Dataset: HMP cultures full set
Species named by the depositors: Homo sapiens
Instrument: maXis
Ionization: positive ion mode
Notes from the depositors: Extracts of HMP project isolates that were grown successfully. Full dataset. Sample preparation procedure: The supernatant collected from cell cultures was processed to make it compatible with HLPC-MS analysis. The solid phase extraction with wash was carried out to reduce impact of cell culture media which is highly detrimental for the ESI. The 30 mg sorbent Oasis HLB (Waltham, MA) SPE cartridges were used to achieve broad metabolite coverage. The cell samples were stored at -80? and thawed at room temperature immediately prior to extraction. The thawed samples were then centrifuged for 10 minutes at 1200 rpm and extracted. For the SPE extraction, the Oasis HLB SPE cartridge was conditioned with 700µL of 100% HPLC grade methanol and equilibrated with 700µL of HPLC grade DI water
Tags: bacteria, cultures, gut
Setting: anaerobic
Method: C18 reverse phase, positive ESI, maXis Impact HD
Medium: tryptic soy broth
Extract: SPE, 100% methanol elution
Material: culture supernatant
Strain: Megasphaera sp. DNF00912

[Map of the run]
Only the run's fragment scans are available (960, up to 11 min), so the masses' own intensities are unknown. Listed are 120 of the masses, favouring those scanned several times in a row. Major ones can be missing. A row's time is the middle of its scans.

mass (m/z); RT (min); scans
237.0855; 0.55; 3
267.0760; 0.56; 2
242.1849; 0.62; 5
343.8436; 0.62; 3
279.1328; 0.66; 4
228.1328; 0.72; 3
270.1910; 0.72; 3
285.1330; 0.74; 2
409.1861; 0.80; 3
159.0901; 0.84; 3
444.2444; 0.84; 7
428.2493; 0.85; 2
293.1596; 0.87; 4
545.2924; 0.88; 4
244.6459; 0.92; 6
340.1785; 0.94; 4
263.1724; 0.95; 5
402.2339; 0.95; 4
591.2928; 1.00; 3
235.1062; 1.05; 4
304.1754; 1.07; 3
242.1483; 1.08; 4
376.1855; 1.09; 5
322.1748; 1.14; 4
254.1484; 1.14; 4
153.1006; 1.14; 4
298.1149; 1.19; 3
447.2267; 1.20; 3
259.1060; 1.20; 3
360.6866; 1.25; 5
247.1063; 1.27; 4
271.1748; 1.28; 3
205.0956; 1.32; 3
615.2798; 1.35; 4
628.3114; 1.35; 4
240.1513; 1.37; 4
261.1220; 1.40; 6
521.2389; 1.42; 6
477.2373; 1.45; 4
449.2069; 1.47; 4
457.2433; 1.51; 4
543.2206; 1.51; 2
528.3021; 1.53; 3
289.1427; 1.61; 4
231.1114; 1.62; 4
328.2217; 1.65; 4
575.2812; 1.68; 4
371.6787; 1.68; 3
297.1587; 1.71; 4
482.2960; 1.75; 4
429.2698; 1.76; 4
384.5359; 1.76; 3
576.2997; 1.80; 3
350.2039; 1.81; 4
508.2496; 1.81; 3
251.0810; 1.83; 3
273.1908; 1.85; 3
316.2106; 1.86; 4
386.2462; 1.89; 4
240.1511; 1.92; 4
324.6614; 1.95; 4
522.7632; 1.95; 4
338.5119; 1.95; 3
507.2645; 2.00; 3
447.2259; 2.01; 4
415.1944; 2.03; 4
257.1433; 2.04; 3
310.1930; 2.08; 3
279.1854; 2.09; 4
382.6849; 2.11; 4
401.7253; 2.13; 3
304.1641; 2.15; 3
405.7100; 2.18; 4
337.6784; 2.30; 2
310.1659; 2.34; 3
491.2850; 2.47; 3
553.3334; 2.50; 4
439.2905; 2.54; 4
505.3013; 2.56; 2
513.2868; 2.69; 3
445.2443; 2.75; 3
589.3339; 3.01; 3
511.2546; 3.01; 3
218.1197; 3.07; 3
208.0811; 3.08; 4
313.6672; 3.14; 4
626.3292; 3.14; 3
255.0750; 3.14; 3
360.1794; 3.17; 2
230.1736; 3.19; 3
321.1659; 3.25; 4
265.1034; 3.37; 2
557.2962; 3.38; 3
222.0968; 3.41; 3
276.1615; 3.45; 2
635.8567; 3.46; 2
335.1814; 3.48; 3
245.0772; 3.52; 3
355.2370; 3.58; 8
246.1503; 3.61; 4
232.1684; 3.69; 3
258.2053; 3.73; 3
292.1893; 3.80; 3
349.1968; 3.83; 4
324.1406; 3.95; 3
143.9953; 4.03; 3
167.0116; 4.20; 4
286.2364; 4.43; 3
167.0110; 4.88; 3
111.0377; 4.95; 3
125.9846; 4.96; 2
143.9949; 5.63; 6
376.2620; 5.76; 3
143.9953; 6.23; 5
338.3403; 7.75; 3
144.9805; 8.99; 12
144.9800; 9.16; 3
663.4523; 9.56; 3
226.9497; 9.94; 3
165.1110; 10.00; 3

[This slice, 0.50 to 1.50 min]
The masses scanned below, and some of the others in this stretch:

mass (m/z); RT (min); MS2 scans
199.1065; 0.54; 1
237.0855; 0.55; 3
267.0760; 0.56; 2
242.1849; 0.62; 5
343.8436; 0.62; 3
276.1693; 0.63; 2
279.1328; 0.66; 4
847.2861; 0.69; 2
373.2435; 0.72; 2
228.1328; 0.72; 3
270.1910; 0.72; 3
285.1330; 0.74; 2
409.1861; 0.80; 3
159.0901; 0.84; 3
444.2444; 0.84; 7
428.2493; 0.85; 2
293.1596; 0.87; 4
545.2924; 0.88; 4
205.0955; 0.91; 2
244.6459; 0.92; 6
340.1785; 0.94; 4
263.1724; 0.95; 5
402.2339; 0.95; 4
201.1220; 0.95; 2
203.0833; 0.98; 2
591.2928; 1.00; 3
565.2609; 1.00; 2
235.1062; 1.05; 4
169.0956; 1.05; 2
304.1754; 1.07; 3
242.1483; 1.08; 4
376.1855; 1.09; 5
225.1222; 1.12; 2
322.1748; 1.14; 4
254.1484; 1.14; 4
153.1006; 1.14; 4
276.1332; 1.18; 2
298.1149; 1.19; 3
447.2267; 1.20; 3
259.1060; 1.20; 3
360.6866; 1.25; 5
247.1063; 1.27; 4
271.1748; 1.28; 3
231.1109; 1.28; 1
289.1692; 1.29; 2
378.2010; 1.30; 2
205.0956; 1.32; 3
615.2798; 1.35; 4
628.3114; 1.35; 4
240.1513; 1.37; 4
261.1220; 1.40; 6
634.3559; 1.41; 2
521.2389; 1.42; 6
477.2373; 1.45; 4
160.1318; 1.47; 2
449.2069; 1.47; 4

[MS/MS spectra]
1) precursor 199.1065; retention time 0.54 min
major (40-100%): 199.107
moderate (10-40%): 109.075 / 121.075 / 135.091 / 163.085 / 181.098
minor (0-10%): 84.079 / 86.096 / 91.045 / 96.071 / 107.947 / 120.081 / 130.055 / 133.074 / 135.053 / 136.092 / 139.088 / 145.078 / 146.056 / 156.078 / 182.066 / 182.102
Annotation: Ion formula C9H15N2O3+; adduct and structure open. Possibly formed in the source.

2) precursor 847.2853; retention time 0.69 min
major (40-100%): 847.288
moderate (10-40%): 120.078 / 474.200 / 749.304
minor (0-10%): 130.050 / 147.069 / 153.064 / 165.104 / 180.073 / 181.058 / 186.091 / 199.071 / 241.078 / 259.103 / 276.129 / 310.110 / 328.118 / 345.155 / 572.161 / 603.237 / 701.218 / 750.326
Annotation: Losses from the precursor: H3PO4 to 749.304.

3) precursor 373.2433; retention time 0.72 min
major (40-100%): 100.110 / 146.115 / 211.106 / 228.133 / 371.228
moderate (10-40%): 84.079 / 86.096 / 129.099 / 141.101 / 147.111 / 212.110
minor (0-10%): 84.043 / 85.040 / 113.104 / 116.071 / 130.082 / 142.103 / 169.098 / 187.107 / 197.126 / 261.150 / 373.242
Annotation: C17H33N4O5+; most likely C17H32N4O5 as [M+H]+. No structure assigned.

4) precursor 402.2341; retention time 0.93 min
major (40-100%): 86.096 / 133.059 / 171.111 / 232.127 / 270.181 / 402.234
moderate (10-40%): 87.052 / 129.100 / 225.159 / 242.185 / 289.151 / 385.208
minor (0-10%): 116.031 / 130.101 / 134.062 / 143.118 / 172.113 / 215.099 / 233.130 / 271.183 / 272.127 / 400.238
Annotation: Fragment formulas: 171.111 C8H15N2O2+, 133.059 C4H9N2O3+, 86.096 C5H12N+. C17H32N5O6+; most likely C17H31N5O6 as [M+H]+. No structure assigned.
Ranked candidates for C17H31N5O6 [M+H]+:
CCC(C)C(N)C(=O)NCC(=O)NC(C(=O)NC(CC(N)=O)C(=O)O)C(C)C (in silico) (0.07)
CC(C)CC(N)C(=O)NCC(=O)NC(C(=O)NC(CC(N)=O)C(=O)O)C(C)C (in silico) (0.05)
not listed (0.88)

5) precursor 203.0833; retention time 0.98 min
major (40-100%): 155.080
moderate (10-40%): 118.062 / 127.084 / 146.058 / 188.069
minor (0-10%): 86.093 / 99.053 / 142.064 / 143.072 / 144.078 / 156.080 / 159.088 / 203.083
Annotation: C8H15N2O2S+; most likely C8H14N2O2S as [M+H]+. No structure assigned.

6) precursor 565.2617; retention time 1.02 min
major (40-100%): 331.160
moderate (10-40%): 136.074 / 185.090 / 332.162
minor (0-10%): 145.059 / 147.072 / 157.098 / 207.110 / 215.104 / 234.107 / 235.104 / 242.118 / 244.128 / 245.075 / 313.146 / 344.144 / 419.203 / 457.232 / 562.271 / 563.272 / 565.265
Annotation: Fragments: 234.107 C8H16N3O5+, 185.090 C8H13N2O3+, 136.074 C8H10NO+. C25H37N6O9+; most likely C25H36N6O9 as [M+H]+. No structure assigned.
Ranked candidates for C25H36N6O9 [M+H]+:
CC(N)C(=O)NC(Cc1ccc(O)cc1)C(=O)N1CCCC1C(=O)NC(CO)C(=O)NCC(=O)NC(C)C(=O)O (in silico) (0.10)
CC(NC(=O)CNC(=O)C(CO)NC(=O)C1CCCN1C(=O)C(C)NC(=O)C(N)Cc1ccc(O)cc1)C(=O)O (in silico) (0.03)
not listed (0.87)

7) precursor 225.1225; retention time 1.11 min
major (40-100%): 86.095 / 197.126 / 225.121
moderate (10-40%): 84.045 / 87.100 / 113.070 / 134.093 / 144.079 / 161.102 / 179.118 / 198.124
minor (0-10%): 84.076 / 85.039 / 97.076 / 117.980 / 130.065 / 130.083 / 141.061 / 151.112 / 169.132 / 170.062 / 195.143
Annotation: Ion formula C11H17N2O3+; adduct and structure open.
Ranked candidates for C11H18N2O4 [M+H-H2O]+:
Pyroglutamylleucine, CC(C)CC(NC(=O)C1CCC(=O)N1)C(=O)O (0.17)
CC(C)CC1NC(=O)C(CCC(=O)O)NC1=O (0.06)
3-(5-butan-2-yl-3,6-dioxopiperazin-2-yl)propanoic acid, CCC(C)C1NC(=O)C(CCC(=O)O)NC1=O (0.04)
not listed (0.73)

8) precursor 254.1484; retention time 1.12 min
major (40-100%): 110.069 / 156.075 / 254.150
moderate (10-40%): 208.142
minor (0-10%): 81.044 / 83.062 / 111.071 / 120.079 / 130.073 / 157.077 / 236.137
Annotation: Putatively His-C6:0 (C12H19N3O3, [M+H]+): CCCCCC(=O)NC(Cc1ncc[nH]1)C(=O)O Alternative with the same formula: CCCCCC(=O)NC(Cc1c[nH]cn1)C(=O)O.

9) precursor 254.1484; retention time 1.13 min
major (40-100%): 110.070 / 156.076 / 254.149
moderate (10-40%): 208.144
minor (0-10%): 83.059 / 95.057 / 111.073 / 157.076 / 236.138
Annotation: [M+H]+ of C12H19N3O3; probably 2-(hexanoylamino)-3-(1H-imidazol-5-yl)propanoic acid, CCCCCC(=O)NC(Cc1cnc[nH]1)C(=O)O or a near isomer.
Ranked candidates for C12H19N3O3 [M+H]+:
2-(hexanoylamino)-3-(1H-imidazol-5-yl)propanoic acid, CCCCCC(=O)NC(Cc1cnc[nH]1)C(=O)O (0.37)
His-C6:0, CCCCCC(=O)NC(Cc1ncc[nH]1)C(=O)O (0.04)
not listed (0.59)

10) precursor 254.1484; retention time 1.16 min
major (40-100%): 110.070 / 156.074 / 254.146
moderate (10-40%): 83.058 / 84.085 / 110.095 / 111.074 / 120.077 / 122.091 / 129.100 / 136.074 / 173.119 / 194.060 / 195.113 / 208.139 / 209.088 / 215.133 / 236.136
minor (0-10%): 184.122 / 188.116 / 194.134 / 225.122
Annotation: Fragments: 236.136 C12H18N3O2+, 156.074 C6H10N3O2+, 110.095 C7H12N+, 110.070 C5H8N3+. C12H20N3O3+; most likely C12H19N3O3 as [M+H]+. No structure assigned.
Ranked candidates for C12H19N3O3 [M+H]+:
2-(hexanoylamino)-3-(1H-imidazol-5-yl)propanoic acid, CCCCCC(=O)NC(Cc1cnc[nH]1)C(=O)O (0.22)
His-C6:0, CCCCCC(=O)NC(Cc1ncc[nH]1)C(=O)O (0.07)
CC(C)CCC(=O)NC(Cc1cnc[nH]1)C(=O)O (in silico) (0.05)
not listed (0.66)

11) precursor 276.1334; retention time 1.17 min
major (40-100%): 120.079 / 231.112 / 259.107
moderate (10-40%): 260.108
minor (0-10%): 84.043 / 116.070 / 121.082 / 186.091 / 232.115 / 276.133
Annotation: Ion formula C14H18N3O3+; adduct and structure open.

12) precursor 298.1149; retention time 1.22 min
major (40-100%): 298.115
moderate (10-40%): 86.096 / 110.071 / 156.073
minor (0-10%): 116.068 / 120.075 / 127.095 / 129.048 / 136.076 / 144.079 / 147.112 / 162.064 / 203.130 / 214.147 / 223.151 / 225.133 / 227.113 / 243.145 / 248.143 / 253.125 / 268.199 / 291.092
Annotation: Ion formula C14H17N3NaO3+; adduct and structure open. Class: Carboxylic acids and derivatives. This ion alone may not settle the call.

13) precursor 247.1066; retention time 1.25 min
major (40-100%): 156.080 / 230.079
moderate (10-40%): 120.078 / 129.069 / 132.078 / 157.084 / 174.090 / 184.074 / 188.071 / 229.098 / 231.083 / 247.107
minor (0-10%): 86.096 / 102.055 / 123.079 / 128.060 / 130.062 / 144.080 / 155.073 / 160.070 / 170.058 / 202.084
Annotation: Assigned ions: 230.079 C13H12NO3+, 202.084 C12H12NO2+, 174.090 C11H12NO+, 156.080 C11H10N+, 144.080 C10H10N+, 129.069 C10H9+. C13H15N2O3+; most likely C13H14N2O3 as [M+H]+. No structure assigned.
Ranked candidates for C13H14N2O3 [M+H]+:
O=C(O)C1Cc2c([nH]c3ccccc23)C(CO)N1 (0.43)
2-amino-5-(1H-indol-3-yl)-4-oxopentanoic acid, NC(CC(=O)Cc1c[nH]c2ccccc12)C(=O)O (0.04)
not listed (0.53)

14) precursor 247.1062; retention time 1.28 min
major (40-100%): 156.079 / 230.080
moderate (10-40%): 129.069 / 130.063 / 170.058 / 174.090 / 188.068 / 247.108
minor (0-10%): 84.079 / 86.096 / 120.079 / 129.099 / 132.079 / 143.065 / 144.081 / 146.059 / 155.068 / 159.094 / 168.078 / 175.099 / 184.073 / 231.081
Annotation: Ion formula C13H15N2O3+; adduct and structure open.

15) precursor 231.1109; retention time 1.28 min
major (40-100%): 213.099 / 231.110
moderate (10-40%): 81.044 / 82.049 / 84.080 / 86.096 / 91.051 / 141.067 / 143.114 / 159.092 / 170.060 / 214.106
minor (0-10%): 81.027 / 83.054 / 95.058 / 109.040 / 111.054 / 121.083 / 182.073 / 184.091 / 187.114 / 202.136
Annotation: Losses from the precursor: H2O to 213.099. Tentative composition C13H15N2O2+.

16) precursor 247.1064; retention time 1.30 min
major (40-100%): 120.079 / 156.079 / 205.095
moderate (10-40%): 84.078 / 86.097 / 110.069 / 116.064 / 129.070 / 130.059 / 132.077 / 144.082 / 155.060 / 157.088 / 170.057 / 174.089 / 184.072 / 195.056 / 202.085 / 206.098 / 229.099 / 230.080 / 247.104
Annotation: Peaks explained: 205.095 C11H13N2O2+, 156.079 C11H10N+. Ion formula C13H15N2O3+; adduct and structure open.

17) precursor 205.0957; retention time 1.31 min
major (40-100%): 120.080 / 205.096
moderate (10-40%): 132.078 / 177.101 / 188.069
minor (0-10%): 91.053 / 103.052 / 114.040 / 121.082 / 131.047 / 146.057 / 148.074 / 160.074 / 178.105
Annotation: Fragment formulas: 188.069 C11H10NO2+, 177.101 C10H13N2O+. Ion formula C11H13N2O2+; adduct and structure open.

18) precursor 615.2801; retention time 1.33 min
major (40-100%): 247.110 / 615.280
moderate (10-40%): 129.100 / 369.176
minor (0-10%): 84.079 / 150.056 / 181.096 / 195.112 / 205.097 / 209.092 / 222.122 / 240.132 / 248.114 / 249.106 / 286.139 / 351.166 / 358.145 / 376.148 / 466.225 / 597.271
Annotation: Formula only (level 4): C32H35FN8O4, [M+H]+.

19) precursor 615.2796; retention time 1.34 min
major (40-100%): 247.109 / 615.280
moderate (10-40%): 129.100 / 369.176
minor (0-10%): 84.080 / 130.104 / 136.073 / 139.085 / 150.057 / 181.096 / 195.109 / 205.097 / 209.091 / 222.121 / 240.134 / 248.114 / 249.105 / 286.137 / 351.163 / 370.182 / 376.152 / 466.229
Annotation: C26H43N6O9S+; most likely C26H42N6O9S as [M+H]+. No structure assigned.
Ranked candidates for C26H42N6O9S [M+H]+:
CSCCC(NC(=O)C1CCCN1C(=O)C(CCC(=O)O)NC(=O)C(CCCCN)NC(=O)C1CCC(=O)N1)C(=O)O (in silico) (0.23)
not listed (0.77)

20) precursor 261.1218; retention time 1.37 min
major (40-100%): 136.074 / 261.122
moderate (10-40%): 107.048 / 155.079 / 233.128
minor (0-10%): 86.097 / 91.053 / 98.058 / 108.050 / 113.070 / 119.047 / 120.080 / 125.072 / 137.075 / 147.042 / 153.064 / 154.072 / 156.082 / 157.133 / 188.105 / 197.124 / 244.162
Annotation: [M+H]+ of C14H16N2O3. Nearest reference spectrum cyclo(tyrosyl-prolyl), C(c1ccc(O)cc1)C1N=C(O)C2CCCN2C1=O; the fit is partial, so an isomer is as likely.

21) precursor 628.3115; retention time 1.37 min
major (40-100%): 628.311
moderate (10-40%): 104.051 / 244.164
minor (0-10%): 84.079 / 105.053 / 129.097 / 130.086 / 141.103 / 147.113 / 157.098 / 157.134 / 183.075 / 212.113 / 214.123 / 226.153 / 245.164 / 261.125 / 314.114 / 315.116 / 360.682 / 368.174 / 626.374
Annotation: Fragment formulas: 244.164 C11H22N3O3+, 226.153 C11H20N3O2+, 104.051 C4H10NS+. C27H46N7O8S+; most likely C27H45N7O8S as [M+H]+. No structure assigned. Class: Polypeptides.
Ranked candidates for C27H45N7O8S [M+H]+:
CSCCC(NC(=O)C(C)NC(=O)C1CCC(=O)N1)C(=O)NC(C)C(=O)N1CCCC1C(=O)NC(CCCCN)C(=O)O (in silico) (0.20)
not listed (0.80)

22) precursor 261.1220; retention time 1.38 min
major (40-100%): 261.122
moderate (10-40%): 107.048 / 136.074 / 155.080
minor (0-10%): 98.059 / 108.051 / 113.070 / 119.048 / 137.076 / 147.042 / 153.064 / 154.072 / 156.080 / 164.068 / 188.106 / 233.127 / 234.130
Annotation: C14H16N2O3, [M+H]+: cyclo(tyrosyl-prolyl) or an isomer (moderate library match). O=C1C(Cc2ccc(O)cc2)N=C(O)C2CCCN12

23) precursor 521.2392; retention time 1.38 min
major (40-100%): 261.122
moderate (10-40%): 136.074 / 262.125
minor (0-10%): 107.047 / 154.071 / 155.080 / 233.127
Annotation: Elutes with scan 20, and together they fit one molecule, C14H16N2O3, as [M+H]+ there and [2M+H]+ here. That would make the ion C28H33N4O6+.

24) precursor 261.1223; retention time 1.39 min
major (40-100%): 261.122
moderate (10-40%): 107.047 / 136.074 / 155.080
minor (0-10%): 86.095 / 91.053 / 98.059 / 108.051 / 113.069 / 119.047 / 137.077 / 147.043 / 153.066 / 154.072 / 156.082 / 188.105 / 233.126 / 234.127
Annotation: Tentative: cyclo(tyrosyl-prolyl) (C14H16N2O3, [M+H]+), C1CC2C(O)=NC(Cc3ccc(O)cc3)C(=O)N2C1, or a close isomer.

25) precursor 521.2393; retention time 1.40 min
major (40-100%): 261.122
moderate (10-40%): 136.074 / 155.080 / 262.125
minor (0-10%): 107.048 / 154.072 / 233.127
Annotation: Appears at about the same time as scan 20, and together they fit one molecule, C14H16N2O3, as [M+H]+ there and [2M+H]+ here. That would make the ion C28H33N4O6+.

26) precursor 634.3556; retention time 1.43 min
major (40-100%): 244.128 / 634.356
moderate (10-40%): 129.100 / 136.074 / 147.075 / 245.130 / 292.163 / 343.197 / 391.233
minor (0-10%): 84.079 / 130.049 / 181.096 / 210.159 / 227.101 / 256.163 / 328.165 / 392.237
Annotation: Fragments with one fitting formula: 147.075 C5H11N2O3+, 130.049 C5H8NO3+, 84.079 C5H10N+.

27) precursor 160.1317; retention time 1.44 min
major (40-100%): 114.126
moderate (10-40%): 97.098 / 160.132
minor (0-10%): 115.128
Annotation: Losses from the precursor: CH2O2 to 114.126. Fragments with one fitting formula: 114.126 C7H16N+. Ranked ion formulas (unconfirmed): C8H18NO2+ 0.52. If right, neutral C8H17NO2, [M+H]+.

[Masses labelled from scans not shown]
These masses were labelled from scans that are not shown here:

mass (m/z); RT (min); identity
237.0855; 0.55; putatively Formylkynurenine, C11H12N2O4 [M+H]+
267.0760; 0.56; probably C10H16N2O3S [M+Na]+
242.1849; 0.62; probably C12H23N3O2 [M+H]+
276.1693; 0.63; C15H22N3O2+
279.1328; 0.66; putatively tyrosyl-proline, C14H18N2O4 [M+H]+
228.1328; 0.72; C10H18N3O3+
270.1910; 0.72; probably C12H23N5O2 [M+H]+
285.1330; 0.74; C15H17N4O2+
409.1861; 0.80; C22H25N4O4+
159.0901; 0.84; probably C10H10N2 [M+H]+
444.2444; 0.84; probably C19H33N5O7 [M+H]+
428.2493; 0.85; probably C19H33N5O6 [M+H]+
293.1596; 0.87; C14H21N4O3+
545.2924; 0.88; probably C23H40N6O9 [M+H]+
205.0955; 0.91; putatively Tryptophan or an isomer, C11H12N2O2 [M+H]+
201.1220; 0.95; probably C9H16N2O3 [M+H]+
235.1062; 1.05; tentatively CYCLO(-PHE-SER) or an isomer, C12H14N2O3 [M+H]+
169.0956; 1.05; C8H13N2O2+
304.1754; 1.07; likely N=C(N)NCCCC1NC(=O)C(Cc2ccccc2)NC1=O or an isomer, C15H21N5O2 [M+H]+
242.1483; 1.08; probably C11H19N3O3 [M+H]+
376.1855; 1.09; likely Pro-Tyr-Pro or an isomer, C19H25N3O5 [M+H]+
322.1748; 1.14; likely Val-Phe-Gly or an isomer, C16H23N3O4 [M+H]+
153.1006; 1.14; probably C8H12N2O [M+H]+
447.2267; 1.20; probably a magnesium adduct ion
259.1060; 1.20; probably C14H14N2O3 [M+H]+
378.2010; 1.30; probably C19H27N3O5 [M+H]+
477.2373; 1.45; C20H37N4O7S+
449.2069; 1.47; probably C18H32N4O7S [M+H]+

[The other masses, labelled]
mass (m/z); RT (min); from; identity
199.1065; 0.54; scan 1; C9H15N2O3+
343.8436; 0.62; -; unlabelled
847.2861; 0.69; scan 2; unlabelled
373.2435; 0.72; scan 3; probably C17H32N4O5 [M+H]+
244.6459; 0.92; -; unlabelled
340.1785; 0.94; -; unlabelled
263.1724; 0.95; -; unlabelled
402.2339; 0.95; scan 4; probably C17H31N5O6 [M+H]+
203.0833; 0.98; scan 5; probably C8H14N2O2S [M+H]+
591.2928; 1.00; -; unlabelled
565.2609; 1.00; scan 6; probably C25H36N6O9 [M+H]+
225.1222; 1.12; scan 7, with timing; probably [M+H-NH3]+ of the molecule that gives 242.1483 (C11H19N3O3)
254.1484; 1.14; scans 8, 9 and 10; putatively His-C6:0 or an isomer, C12H19N3O3 [M+H]+
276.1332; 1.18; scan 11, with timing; probably [M+NH4]+ of the molecule that gives 259.1060 (C14H14N2O3)
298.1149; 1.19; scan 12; probably C14H17N3NaO3+
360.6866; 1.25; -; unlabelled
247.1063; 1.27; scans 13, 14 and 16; probably C13H14N2O3 [M+H]+
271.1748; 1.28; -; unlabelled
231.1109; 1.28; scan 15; tentatively C13H15N2O2+
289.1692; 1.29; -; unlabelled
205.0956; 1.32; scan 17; C11H13N2O2+
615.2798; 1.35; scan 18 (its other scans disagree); probably C32H35FN8O4 [M+H]+
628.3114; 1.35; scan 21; probably C27H45N7O8S [M+H]+
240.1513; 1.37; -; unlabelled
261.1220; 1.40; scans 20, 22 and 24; tentatively cyclo(tyrosyl-prolyl) or an isomer, C14H16N2O3 [M+H]+
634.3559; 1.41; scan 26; unlabelled
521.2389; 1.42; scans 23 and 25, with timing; probably [2M+H]+ of the molecule that gives 261.1220 (tentatively cyclo(tyrosyl-prolyl) or an isomer)
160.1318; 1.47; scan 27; unlabelled

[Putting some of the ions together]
- At 1.08 min, 2 masses probably come from one molecule, C11H19N3O3: 242.1483 [M+H]+ and 225.1222 [M+H-NH3]+.
- At 1.20 min, 2 masses probably come from one molecule, C14H14N2O3: 259.1060 [M+H]+ and 276.1332 [M+NH4]+.
- At 1.40 min, 2 masses probably come from one molecule, tentatively cyclo(tyrosyl-prolyl) or an isomer (C14H16N2O3): 261.1220 [M+H]+ and 521.2389 [2M+H]+.